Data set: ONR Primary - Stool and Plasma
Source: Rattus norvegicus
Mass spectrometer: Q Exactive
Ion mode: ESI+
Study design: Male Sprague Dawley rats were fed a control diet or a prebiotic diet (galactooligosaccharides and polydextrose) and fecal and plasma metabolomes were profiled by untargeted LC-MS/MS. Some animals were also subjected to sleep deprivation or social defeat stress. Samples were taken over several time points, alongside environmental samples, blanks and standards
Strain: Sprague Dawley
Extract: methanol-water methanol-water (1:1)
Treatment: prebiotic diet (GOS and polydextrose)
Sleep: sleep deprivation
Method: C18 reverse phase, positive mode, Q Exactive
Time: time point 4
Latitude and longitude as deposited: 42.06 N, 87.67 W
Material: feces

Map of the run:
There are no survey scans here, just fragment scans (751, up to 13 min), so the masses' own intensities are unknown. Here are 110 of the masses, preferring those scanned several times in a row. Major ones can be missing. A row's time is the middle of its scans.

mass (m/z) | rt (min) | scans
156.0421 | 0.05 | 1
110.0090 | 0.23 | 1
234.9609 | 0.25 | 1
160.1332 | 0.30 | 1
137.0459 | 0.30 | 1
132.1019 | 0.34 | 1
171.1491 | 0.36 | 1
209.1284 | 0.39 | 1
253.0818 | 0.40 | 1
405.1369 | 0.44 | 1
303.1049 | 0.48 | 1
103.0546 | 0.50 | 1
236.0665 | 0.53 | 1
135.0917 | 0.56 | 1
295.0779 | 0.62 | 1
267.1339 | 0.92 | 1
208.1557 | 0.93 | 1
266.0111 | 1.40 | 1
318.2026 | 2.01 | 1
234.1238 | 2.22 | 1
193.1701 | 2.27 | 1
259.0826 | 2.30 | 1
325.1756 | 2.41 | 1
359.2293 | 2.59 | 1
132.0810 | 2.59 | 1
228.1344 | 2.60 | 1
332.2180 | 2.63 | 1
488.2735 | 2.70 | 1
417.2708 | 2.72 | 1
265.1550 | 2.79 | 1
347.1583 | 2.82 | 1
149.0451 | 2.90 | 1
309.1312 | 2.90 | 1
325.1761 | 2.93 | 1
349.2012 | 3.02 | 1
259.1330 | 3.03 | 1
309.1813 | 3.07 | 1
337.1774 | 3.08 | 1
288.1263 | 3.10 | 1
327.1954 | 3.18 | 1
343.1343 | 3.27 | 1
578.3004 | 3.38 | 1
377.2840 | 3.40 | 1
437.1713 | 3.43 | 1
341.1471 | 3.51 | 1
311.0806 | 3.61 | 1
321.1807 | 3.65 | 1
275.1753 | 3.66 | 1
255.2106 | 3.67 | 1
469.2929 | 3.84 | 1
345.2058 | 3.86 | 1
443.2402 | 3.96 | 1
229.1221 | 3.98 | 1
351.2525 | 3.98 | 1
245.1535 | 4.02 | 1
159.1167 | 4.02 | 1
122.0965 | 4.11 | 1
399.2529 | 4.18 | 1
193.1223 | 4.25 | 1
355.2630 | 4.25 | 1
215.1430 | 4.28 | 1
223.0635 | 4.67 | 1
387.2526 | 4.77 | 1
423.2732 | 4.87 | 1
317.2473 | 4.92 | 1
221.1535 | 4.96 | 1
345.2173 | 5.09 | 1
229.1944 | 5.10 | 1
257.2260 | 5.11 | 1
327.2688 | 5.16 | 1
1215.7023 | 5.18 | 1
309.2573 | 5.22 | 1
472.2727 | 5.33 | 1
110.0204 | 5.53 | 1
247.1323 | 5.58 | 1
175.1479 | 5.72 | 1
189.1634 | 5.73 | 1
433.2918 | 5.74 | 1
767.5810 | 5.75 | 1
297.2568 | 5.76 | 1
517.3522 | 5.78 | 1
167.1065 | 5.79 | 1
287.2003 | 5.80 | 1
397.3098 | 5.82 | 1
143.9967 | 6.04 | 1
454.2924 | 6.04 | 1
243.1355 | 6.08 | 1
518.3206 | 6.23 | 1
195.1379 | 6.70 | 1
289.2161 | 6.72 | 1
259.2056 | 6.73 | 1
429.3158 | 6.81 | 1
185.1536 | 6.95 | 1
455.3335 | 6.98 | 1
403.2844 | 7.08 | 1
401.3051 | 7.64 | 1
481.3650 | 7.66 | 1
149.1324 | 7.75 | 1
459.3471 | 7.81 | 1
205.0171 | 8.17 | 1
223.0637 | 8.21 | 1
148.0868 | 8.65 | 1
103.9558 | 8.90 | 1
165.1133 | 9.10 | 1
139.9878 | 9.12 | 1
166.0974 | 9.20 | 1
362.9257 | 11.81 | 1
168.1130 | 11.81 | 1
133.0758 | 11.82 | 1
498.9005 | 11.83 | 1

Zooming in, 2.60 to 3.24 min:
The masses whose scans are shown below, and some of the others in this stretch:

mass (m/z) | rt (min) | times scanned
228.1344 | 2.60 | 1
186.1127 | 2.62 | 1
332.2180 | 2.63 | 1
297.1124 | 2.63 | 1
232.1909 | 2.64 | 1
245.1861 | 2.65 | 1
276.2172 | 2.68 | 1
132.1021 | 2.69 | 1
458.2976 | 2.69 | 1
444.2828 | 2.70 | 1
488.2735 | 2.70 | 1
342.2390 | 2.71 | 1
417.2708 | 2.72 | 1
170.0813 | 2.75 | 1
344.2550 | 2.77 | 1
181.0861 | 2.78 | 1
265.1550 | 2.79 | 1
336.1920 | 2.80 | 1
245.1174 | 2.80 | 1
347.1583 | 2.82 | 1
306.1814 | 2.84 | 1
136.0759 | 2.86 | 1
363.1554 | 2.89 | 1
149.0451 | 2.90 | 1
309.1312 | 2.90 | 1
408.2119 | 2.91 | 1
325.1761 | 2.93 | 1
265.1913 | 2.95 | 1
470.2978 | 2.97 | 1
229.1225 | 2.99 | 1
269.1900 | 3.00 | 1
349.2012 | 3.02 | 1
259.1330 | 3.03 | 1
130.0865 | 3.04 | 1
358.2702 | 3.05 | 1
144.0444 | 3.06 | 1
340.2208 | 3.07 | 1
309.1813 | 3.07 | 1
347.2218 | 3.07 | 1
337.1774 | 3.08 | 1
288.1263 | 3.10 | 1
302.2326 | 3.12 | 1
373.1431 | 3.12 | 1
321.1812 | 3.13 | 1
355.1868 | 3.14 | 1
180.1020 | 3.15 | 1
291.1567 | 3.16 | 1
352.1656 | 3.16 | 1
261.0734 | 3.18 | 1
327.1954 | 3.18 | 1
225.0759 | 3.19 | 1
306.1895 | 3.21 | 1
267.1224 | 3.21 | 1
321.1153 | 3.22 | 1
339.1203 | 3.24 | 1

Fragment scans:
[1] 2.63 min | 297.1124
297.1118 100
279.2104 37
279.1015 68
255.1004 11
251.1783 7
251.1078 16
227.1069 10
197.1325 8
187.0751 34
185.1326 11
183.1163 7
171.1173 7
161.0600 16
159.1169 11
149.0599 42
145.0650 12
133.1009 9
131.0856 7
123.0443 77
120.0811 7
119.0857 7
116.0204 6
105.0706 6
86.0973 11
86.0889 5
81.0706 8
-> Level 4: C18H17O4+.
Annotated peaks:
- 81.0706: C6H9+
- 105.0706: C8H9+
- 119.0857: C9H11+
- 123.0443: C7H7O2+
- 131.0856: C10H11+
- 133.1009: C10H13+
- 145.0650: C10H9O+
- 149.0599: C9H9O2+
- 161.0600: C10H9O2+
- 183.1163: C14H15+
- 187.0751: C12H11O2+
- 197.1325: C15H17+ loss of C3O4
- 227.1069: C15H15O2+ loss of C3H2O2
- 251.1078: C17H15O2+ loss of CH2O2
- 279.1015: C18H15O3+ loss of H2O
- 297.1118: C18H17O4+ (precursor)

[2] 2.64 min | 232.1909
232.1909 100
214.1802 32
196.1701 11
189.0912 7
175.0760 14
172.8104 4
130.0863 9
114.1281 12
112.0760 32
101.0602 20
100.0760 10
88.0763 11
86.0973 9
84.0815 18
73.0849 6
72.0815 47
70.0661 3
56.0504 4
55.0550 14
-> C12H26NO3+; most likely C12H25NO3 as [M+H]+. No structure assigned. (p = 0.97).
Annotated peaks:
- 55.0550: C4H7+
- 56.0504: C3H6N+
- 70.0661: C4H8N+
- 72.0815: C4H10N+
- 84.0815: C5H10N+
- 86.0973: C5H12N+
- 88.0763: C4H10NO+
- 100.0760: C5H10NO+
- 101.0602: C5H9O2+
- 112.0760: C6H10NO+
- 114.1281: C7H16N+
- 130.0863: C6H12NO2+
- 196.1701: C12H22NO+ loss of 2 H2O
- 214.1802: C12H24NO2+ loss of H2O
- 232.1909: C12H26NO3+ (precursor)

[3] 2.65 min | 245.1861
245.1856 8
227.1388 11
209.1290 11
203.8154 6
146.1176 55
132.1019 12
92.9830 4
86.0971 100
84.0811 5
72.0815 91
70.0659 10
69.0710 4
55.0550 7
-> C12H25N2O3+; most likely C12H24N2O3 as [M+H]+. No structure assigned. (p = 0.99). Class: Carboxylic acids and derivatives.
Annotated peaks:
- 55.0550: C4H7+
- 70.0659: C4H8N+
- 72.0815: C4H10N+
- 84.0811: C5H10N+
- 86.0971: C5H12N+
- 132.1019: C6H14NO2+
- 146.1176: C7H16NO2+ loss of C5H9NO
- 245.1856: C12H25N2O3+ (precursor)

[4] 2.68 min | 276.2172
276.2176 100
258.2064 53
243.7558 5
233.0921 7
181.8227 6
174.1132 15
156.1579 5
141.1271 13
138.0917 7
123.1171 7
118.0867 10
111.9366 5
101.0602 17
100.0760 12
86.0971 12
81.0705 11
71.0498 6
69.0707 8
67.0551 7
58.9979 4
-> C14H30NO4+; most likely C14H29NO4 as [M+H]+. No structure assigned. (p = 0.91).
Annotated peaks:
- 67.0551: C5H7+
- 69.0707: C5H9+
- 71.0498: C4H7O+
- 81.0705: C6H9+
- 86.0971: C5H12N+
- 100.0760: C5H10NO+
- 101.0602: C5H9O2+
- 118.0867: C5H12NO2+
- 123.1171: C9H15+
- 138.0917: C8H12NO+
- 141.1271: C9H17O+
- 174.1132: C8H16NO3+
- 258.2064: C14H28NO3+ loss of H2O
- 276.2176: C14H30NO4+ (precursor)

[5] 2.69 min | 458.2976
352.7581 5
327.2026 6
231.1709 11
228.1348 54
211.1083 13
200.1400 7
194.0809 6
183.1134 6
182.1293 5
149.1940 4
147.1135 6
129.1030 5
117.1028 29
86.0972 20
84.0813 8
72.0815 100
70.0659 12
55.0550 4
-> C21H40N5O6+; most likely C21H39N5O6 as [M+H]+. No structure assigned. (p = 0.99).
Candidates for C21H39N5O6 [M+H]+, with the chance of each:
- CC(C)CC(NC(=O)C(NC(=O)C(CCC(N)=O)NC(=O)C(N)C(C)C)C(C)C)C(=O)O (in silico), p=0.07
- CCC(C)C(NC(=O)C(NC(=O)C(CCC(N)=O)NC(=O)C(N)C(C)C)C(C)C)C(=O)O (in silico), p=0.03
- other, p=0.90
Annotated peaks:
- 70.0659: C4H8N+
- 72.0815: C4H10N+
- 84.0813: C5H10N+
- 86.0972: C5H12N+
- 117.1028: C5H13N2O+
- 129.1030: C6H13N2O+
- 147.1135: C6H15N2O2+
- 182.1293: C9H16N3O+
- 183.1134: C9H15N2O2+
- 194.0809: C10H12NO3+
- 200.1400: C9H18N3O2+
- 211.1083: C10H15N2O3+
- 228.1348: C10H18N3O3+
- 231.1709: C11H23N2O3+
- 327.2026: C15H27N4O4+

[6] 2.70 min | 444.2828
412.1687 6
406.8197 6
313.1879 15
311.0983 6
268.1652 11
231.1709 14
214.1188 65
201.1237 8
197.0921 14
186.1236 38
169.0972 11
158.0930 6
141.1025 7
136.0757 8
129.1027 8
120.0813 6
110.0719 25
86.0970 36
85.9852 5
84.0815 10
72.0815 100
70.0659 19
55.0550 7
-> C20H38N5O6+; most likely C20H37N5O6 as [M+H]+. No structure assigned. (p = 0.96).
Annotated peaks:
- 55.0550: C4H7+
- 70.0659: C4H8N+
- 72.0815: C4H10N+
- 84.0815: C5H10N+
- 86.0970: C5H12N+
- 110.0719: C5H8N3+
- 120.0813: C8H10N+
- 129.1027: C6H13N2O+
- 136.0757: C8H10NO+
- 141.1025: C7H13N2O+
- 158.0930: C6H12N3O2+
- 169.0972: C8H13N2O2+
- 186.1236: C8H16N3O2+
- 197.0921: C9H13N2O3+
- 201.1237: C9H17N2O3+
- 214.1188: C9H16N3O3+
- 231.1709: C11H23N2O3+
- 268.1652: C13H22N3O3+
- 313.1879: C14H25N4O4+

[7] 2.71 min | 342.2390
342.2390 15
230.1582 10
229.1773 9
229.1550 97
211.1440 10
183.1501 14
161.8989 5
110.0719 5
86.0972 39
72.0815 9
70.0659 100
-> Level 2: diprotin A | C17H31N3O4 | [M+H]+ | C(N)(C(=O)N1CCCC1C(=O)NC(C(=O)O)C(C)CC)C(C)CC Stereochemistry is not determined. Class: Organic acids and derivatives / Carboxylic acids and derivatives.
Annotated peaks:
- 70.0659: C4H8N+
- 72.0815: C4H10N+
- 86.0972: C5H12N+
- 183.1501: C10H19N2O+
- 211.1440: C11H19N2O2+
- 229.1550: C11H21N2O3+
- 342.2390: C17H32N3O4+ (precursor)

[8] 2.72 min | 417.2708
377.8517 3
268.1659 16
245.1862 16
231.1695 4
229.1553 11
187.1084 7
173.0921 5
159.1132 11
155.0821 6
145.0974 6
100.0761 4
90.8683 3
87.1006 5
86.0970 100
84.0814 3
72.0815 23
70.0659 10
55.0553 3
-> C19H37N4O6+; most likely C19H36N4O6 as [M+H]+. No structure assigned. (p = 0.98).
Candidates for C19H36N4O6 [M+H]+, with the chance of each:
- CCC(C)C(NC(=O)C(CC(C)C)NC(=O)C(NC(=O)C(C)N)C(C)O)C(=O)O (in silico), p=0.07
- CCC(C)C(NC(=O)C(NC(=O)C(C)N)C(C)O)C(=O)NC(CC(C)C)C(=O)O (in silico), p=0.04
- CCC(C)C(NC(=O)C(NC(=O)C(NC(=O)C(C)N)C(C)O)C(C)CC)C(=O)O (in silico), p=0.03
- other, p=0.86
Annotated peaks:
- 70.0659: C4H8N+
- 72.0815: C4H10N+
- 86.0970: C5H12N+
- 145.0974: C6H13N2O2+
- 155.0821: C7H11N2O2+
- 159.1132: C7H15N2O2+
- 173.0921: C7H13N2O3+
- 187.1084: C8H15N2O3+
- 229.1553: C11H21N2O3+
- 245.1862: C12H25N2O3+
- 268.1659: C13H22N3O3+

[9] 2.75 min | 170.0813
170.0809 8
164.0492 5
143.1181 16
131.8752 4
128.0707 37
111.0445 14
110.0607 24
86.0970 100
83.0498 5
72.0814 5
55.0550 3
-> Ion formula C8H12NO3+; adduct and structure open. (p = 1.00).
Annotated peaks:
- 72.0814: C4H10N+ loss of C4H2O3
- 83.0498: C5H7O+ loss of C3H5NO2
- 86.0970: C5H12N+ loss of C3O3
- 110.0607: C6H8NO+ loss of C2H4O2
- 111.0445: C6H7O2+ loss of C2H5NO
- 128.0707: C6H10NO2+ loss of C2H2O
- 170.0809: C8H12NO3+ (precursor)

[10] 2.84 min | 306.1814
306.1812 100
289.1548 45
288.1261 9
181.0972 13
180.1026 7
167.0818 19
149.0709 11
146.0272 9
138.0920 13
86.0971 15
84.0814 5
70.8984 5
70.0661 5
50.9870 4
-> Ion formula probably C16H24N3O3+. (p = 0.81).
Annotated peaks:
- 70.0661: C4H8N+
- 84.0814: C5H10N+
- 86.0971: C5H12N+
- 138.0920: C8H12NO+
- 149.0709: C8H9N2O+
- 167.0818: C8H11N2O2+
- 180.1026: C10H14NO2+
- 181.0972: C9H13N2O2+
- 289.1548: C16H21N2O3+ loss of NH3
- 306.1812: C16H24N3O3+ (precursor)

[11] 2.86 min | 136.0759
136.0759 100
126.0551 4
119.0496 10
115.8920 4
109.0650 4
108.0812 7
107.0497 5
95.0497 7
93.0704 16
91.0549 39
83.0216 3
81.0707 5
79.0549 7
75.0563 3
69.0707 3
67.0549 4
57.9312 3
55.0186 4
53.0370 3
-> Ion formula C8H10NO+; adduct and structure open. (p = 1.00).
Annotated peaks:
- 55.0186: C3H3O+ loss of C5H7N
- 67.0549: C5H7+ loss of C3H3NO
- 69.0707: C5H9+ loss of C3HNO
- 79.0549: C6H7+ loss of C2H3NO
- 81.0707: C6H9+ loss of C2HNO
- 91.0549: C7H7+ loss of CH3NO
- 93.0704: C7H9+ loss of HNCO
- 95.0497: C6H7O+ loss of C2H3N
- 107.0497: C7H7O+ loss of CH3N
- 108.0812: C7H10N+ loss of CO
- 109.0650: C7H9O+ loss of HCN
- 119.0496: C8H7O+ loss of NH3
- 136.0759: C8H10NO+ (precursor)

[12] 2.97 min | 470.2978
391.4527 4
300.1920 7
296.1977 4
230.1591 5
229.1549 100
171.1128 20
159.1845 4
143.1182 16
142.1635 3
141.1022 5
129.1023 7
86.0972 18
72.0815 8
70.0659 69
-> C22H40N5O6+; most likely C22H39N5O6 as [M+H]+. No structure assigned. (p = 0.97). Class: Polypeptides.
Annotated peaks:
- 70.0659: C4H8N+
- 72.0815: C4H10N+
- 86.0972: C5H12N+
- 129.1023: C6H13N2O+
- 141.1022: C7H13N2O+
- 143.1182: C7H15N2O+
- 171.1128: C8H15N2O2+
- 229.1549: C11H21N2O3+
- 296.1977: C15H26N3O3+
- 300.1920: C14H26N3O4+

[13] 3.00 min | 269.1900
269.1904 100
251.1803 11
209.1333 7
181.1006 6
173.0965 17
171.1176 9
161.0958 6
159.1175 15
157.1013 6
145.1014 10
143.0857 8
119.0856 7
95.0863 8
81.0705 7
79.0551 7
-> Ion formula C19H25O+; adduct and structure open. (p = 1.00).
Annotated peaks:
- 79.0551: C6H7+
- 81.0705: C6H9+
- 95.0863: C7H11+
- 119.0856: C9H11+
- 143.0857: C11H11+
- 145.1014: C11H13+
- 157.1013: C12H13+
- 159.1175: C12H15+
- 161.0958: C11H13O+
- 171.1176: C13H15+ loss of C6H10O
- 173.0965: C12H13O+ loss of C7H12
- 181.1006: C14H13+ loss of C5H12O
- 209.1333: C16H17+ loss of C3H8O
- 251.1803: C19H23+ loss of H2O
- 269.1904: C19H25O+ (precursor)

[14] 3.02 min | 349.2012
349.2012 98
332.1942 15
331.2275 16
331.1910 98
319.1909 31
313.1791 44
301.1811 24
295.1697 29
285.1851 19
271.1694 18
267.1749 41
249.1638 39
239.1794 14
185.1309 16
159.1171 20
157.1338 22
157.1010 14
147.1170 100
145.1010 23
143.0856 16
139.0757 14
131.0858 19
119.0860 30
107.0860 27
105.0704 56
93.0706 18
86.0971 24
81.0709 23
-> Level 4: C20H29O5+.
Annotated peaks:
- 81.0709: C6H9+
- 93.0706: C7H9+
- 105.0704: C8H9+
- 107.0860: C8H11+
- 119.0860: C9H11+
- 131.0858: C10H11+
- 139.0757: C8H11O2+
- 143.0856: C11H11+
- 145.1010: C11H13+
- 147.1170: C11H15+
- 157.1010: C12H13+
- 159.1171: C12H15+
- 239.1794: C18H23+
- 249.1638: C19H21+
- 267.1749: C19H23O+
- 271.1694: C18H23O2+ loss of C2H6O3
- 285.1851: C19H25O2+ loss of CH2O2 + H2O
- 295.1697: C20H23O2+ loss of 3 H2O
- 301.1811: C19H25O3+ loss of CH4O2
- 319.1909: C19H27O4+ loss of CH2O
- 331.1910: C20H27O4+ loss of H2O
- 349.2012: C20H29O5+ (precursor)

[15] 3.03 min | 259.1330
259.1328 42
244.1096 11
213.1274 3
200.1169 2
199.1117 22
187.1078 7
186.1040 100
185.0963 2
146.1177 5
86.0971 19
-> Precursor ion composition C16H19O3+; no structure assigned.
Annotated peaks:
- 186.1040: C13H14O+•
- 199.1117: C14H15O+ loss of C2H4O2
- 244.1096: C15H16O3+•
- 259.1328: C16H19O3+ (precursor)

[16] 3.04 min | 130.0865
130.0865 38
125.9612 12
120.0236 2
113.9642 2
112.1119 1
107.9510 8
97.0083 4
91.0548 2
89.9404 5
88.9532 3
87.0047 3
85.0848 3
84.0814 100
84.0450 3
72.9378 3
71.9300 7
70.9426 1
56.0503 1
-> Ion formula C6H12NO2+; adduct and structure open. (p = 1.00). Class: Carboxylic acids and derivatives. Possibly formed in the source.
Annotated peaks:
- 84.0814: C5H10N+ loss of CH2O2
- 130.0865: C6H12NO2+ (precursor)

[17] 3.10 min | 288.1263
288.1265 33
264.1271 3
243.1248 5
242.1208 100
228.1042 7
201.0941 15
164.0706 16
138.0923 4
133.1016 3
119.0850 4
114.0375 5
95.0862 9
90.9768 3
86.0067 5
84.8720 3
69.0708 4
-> Ion formula C13H22NO4S+; adduct and structure open. (p = 0.91). Class: Carboxylic acids and derivatives.
Annotated peaks:
- 69.0708: C5H9+
- 86.0067: C3H4NS+
- 95.0862: C7H11+
- 114.0375: C5H8NS+
- 164.0706: C9H10NO2+
- 201.0941: C10H17O2S+ loss of C3H5NO2
- 242.1208: C12H20NO2S+ loss of CH2O2
- 288.1265: C13H22NO4S+ (precursor)

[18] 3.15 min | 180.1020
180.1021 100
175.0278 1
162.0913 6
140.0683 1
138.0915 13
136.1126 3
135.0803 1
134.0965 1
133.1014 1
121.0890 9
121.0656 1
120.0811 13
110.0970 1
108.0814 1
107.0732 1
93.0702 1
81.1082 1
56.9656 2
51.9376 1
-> Ion formula C10H14NO2+; adduct and structure open. (p = 0.99).
Annotated peaks:
- 93.0702: C7H9+ loss of C3H5NO2
- 108.0814: C7H10N+ loss of C3H4O2
- 110.0970: C7H12N+ loss of C3H2O2
- 120.0811: C8H10N+ loss of C2H4O2
- 121.0656: C8H9O+ loss of C2H5NO
- 121.0890: C8H11N+•
- 134.0965: C9H12N+ loss of CH2O2
- 135.0803: C9H11O+ loss of CH3NO
- 136.1126: C9H14N+ loss of CO2
- 138.0915: C8H12NO+ loss of C2H2O
- 162.0913: C10H12NO+ loss of H2O
- 180.1021: C10H14NO2+ (precursor)

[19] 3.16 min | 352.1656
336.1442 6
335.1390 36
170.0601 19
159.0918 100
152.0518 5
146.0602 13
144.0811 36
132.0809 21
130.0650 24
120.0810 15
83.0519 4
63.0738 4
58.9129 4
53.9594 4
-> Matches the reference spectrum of Trp-Phe. Formula C20H21N3O3, ion [M+H]+, structure NC(Cc1c[nH]c2ccccc12)C(=O)NC(Cc1ccccc1)C(=O)O. Class: Carboxylic acids and derivatives.
Annotated peaks:
- 120.0810: C8H10N+ phenylalanine immonium
- 130.0650: C9H8N+ indolylmethyl (quinolinium)
- 132.0809: C9H10N+
- 144.0811: C10H10N+
- 146.0602: C9H8NO+
- 159.0918: C10H11N2+ tryptophan immonium
- 170.0601: C11H8NO+
- 335.1390: C20H19N2O3+ loss of NH3

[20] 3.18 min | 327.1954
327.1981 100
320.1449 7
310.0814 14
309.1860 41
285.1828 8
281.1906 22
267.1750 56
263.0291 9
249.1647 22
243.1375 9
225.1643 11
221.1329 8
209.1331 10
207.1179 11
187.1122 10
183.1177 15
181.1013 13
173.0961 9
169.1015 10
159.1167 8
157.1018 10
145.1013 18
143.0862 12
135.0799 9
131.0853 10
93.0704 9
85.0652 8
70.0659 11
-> Level 4: C21H27O3+.
Annotated peaks:
- 85.0652: C5H9O+
- 93.0704: C7H9+
- 131.0853: C10H11+
- 135.0799: C9H11O+
- 143.0862: C11H11+
- 145.1013: C11H13+
- 157.1018: C12H13+
- 159.1167: C12H15+
- 169.1015: C13H13+
- 173.0961: C12H13O+
- 181.1013: C14H13+
- 183.1177: C14H15+
- 187.1122: C13H15O+
- 207.1179: C16H15+
- 209.1331: C16H17+
- 221.1329: C17H17+
- 225.1643: C17H21+
- 249.1647: C19H21+ loss of C2H6O3
- 267.1750: C19H23O+ loss of C2H4O2
- 281.1906: C20H25O+ loss of CH2O2
- 309.1860: C21H25O2+ loss of H2O
- 327.1981: C21H27O3+ (precursor)

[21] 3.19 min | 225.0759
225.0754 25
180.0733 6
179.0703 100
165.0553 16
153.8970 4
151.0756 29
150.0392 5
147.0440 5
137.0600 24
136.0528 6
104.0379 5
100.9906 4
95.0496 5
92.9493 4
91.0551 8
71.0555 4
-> C11H13O5+; most likely C11H12O5 as [M+H]+. No structure assigned. (p = 0.93).
Annotated peaks:
- 91.0551: C7H7+
- 95.0496: C6H7O+
- 137.0600: C8H9O2+ loss of C3H4O3
- 147.0440: C9H7O2+ loss of C2H6O3
- 151.0756: C9H11O2+ loss of C2H2O3
- 165.0553: C9H9O3+ loss of C2H4O2
- 179.0703: C10H11O3+ loss of CH2O2
- 225.0754: C11H13O5+ (precursor)

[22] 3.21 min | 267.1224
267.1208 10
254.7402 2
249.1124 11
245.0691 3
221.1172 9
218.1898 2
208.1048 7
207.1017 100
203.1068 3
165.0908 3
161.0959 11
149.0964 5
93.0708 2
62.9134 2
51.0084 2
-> C14H19O5+; most likely C14H18O5 as [M+H]+. No structure assigned. (p = 0.92).
Candidates for C14H18O5 [M+H]+, with the chance of each:
- Cc1c(C=CCCC(=O)O)oc(CCC(=O)O)c1C (in silico), p=0.17
- other, p=0.83
Annotated peaks:
- 149.0964: C10H13O+
- 161.0959: C11H13O+
- 207.1017: C12H15O3+ loss of C2H4O2
- 221.1172: C13H17O3+ loss of CH2O2
- 249.1124: C14H17O4+ loss of H2O
- 267.1208: C14H19O5+ (precursor)

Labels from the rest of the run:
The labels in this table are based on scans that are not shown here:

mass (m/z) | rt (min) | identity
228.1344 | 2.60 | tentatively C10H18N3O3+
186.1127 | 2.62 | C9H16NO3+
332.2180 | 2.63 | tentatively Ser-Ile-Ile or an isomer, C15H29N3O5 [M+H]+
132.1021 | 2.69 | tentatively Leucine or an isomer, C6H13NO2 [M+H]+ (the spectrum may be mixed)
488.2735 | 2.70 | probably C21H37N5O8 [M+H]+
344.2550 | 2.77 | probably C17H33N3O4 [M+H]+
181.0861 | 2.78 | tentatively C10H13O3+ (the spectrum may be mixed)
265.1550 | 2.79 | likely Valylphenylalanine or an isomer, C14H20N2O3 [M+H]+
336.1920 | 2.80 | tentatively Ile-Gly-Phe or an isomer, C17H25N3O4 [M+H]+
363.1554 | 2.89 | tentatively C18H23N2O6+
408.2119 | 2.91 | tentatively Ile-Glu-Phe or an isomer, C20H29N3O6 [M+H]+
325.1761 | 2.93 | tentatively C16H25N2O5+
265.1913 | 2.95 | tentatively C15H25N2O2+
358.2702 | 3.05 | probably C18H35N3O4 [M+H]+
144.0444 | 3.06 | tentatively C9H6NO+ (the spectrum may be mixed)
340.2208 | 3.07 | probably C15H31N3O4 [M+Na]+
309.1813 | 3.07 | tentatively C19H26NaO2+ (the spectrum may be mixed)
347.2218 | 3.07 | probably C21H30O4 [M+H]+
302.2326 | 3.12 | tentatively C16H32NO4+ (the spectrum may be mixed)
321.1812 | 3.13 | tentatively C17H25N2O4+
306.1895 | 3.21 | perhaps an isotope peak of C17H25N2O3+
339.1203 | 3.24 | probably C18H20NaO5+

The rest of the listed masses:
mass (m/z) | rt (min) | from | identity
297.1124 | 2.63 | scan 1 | C18H17O4+
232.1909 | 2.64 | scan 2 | probably C12H25NO3 [M+H]+
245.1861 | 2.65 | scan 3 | probably C12H24N2O3 [M+H]+
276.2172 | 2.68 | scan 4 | probably C14H29NO4 [M+H]+
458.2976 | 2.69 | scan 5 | probably C21H39N5O6 [M+H]+
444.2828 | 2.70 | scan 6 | probably C20H37N5O6 [M+H]+
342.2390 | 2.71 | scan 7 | putatively diprotin A or an isomer, C17H31N3O4 [M+H]+
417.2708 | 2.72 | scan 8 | probably C19H36N4O6 [M+H]+
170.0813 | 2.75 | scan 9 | C8H12NO3+
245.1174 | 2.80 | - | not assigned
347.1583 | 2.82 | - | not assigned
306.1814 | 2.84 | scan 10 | tentatively C16H24N3O3+
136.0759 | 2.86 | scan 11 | C8H10NO+
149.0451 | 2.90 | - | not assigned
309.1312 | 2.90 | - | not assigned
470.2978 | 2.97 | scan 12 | probably C22H39N5O6 [M+H]+
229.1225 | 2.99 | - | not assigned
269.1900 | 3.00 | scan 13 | C19H25O+
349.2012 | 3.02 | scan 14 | C20H29O5+
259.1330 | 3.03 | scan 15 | C16H19O3+
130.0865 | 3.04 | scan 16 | C6H12NO2+
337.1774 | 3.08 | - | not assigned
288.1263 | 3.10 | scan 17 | C13H22NO4S+
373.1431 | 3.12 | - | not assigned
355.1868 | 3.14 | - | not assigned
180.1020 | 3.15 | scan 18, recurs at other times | C10H14NO2+ (perhaps background, or a peak's tail)
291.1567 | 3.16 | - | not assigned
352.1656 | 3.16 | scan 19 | putatively Trp-Phe, C20H21N3O3 [M+H]+
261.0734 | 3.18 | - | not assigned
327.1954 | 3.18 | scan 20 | C21H27O3+
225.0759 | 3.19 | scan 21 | probably C11H12O5 [M+H]+
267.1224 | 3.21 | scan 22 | probably C14H18O5 [M+H]+
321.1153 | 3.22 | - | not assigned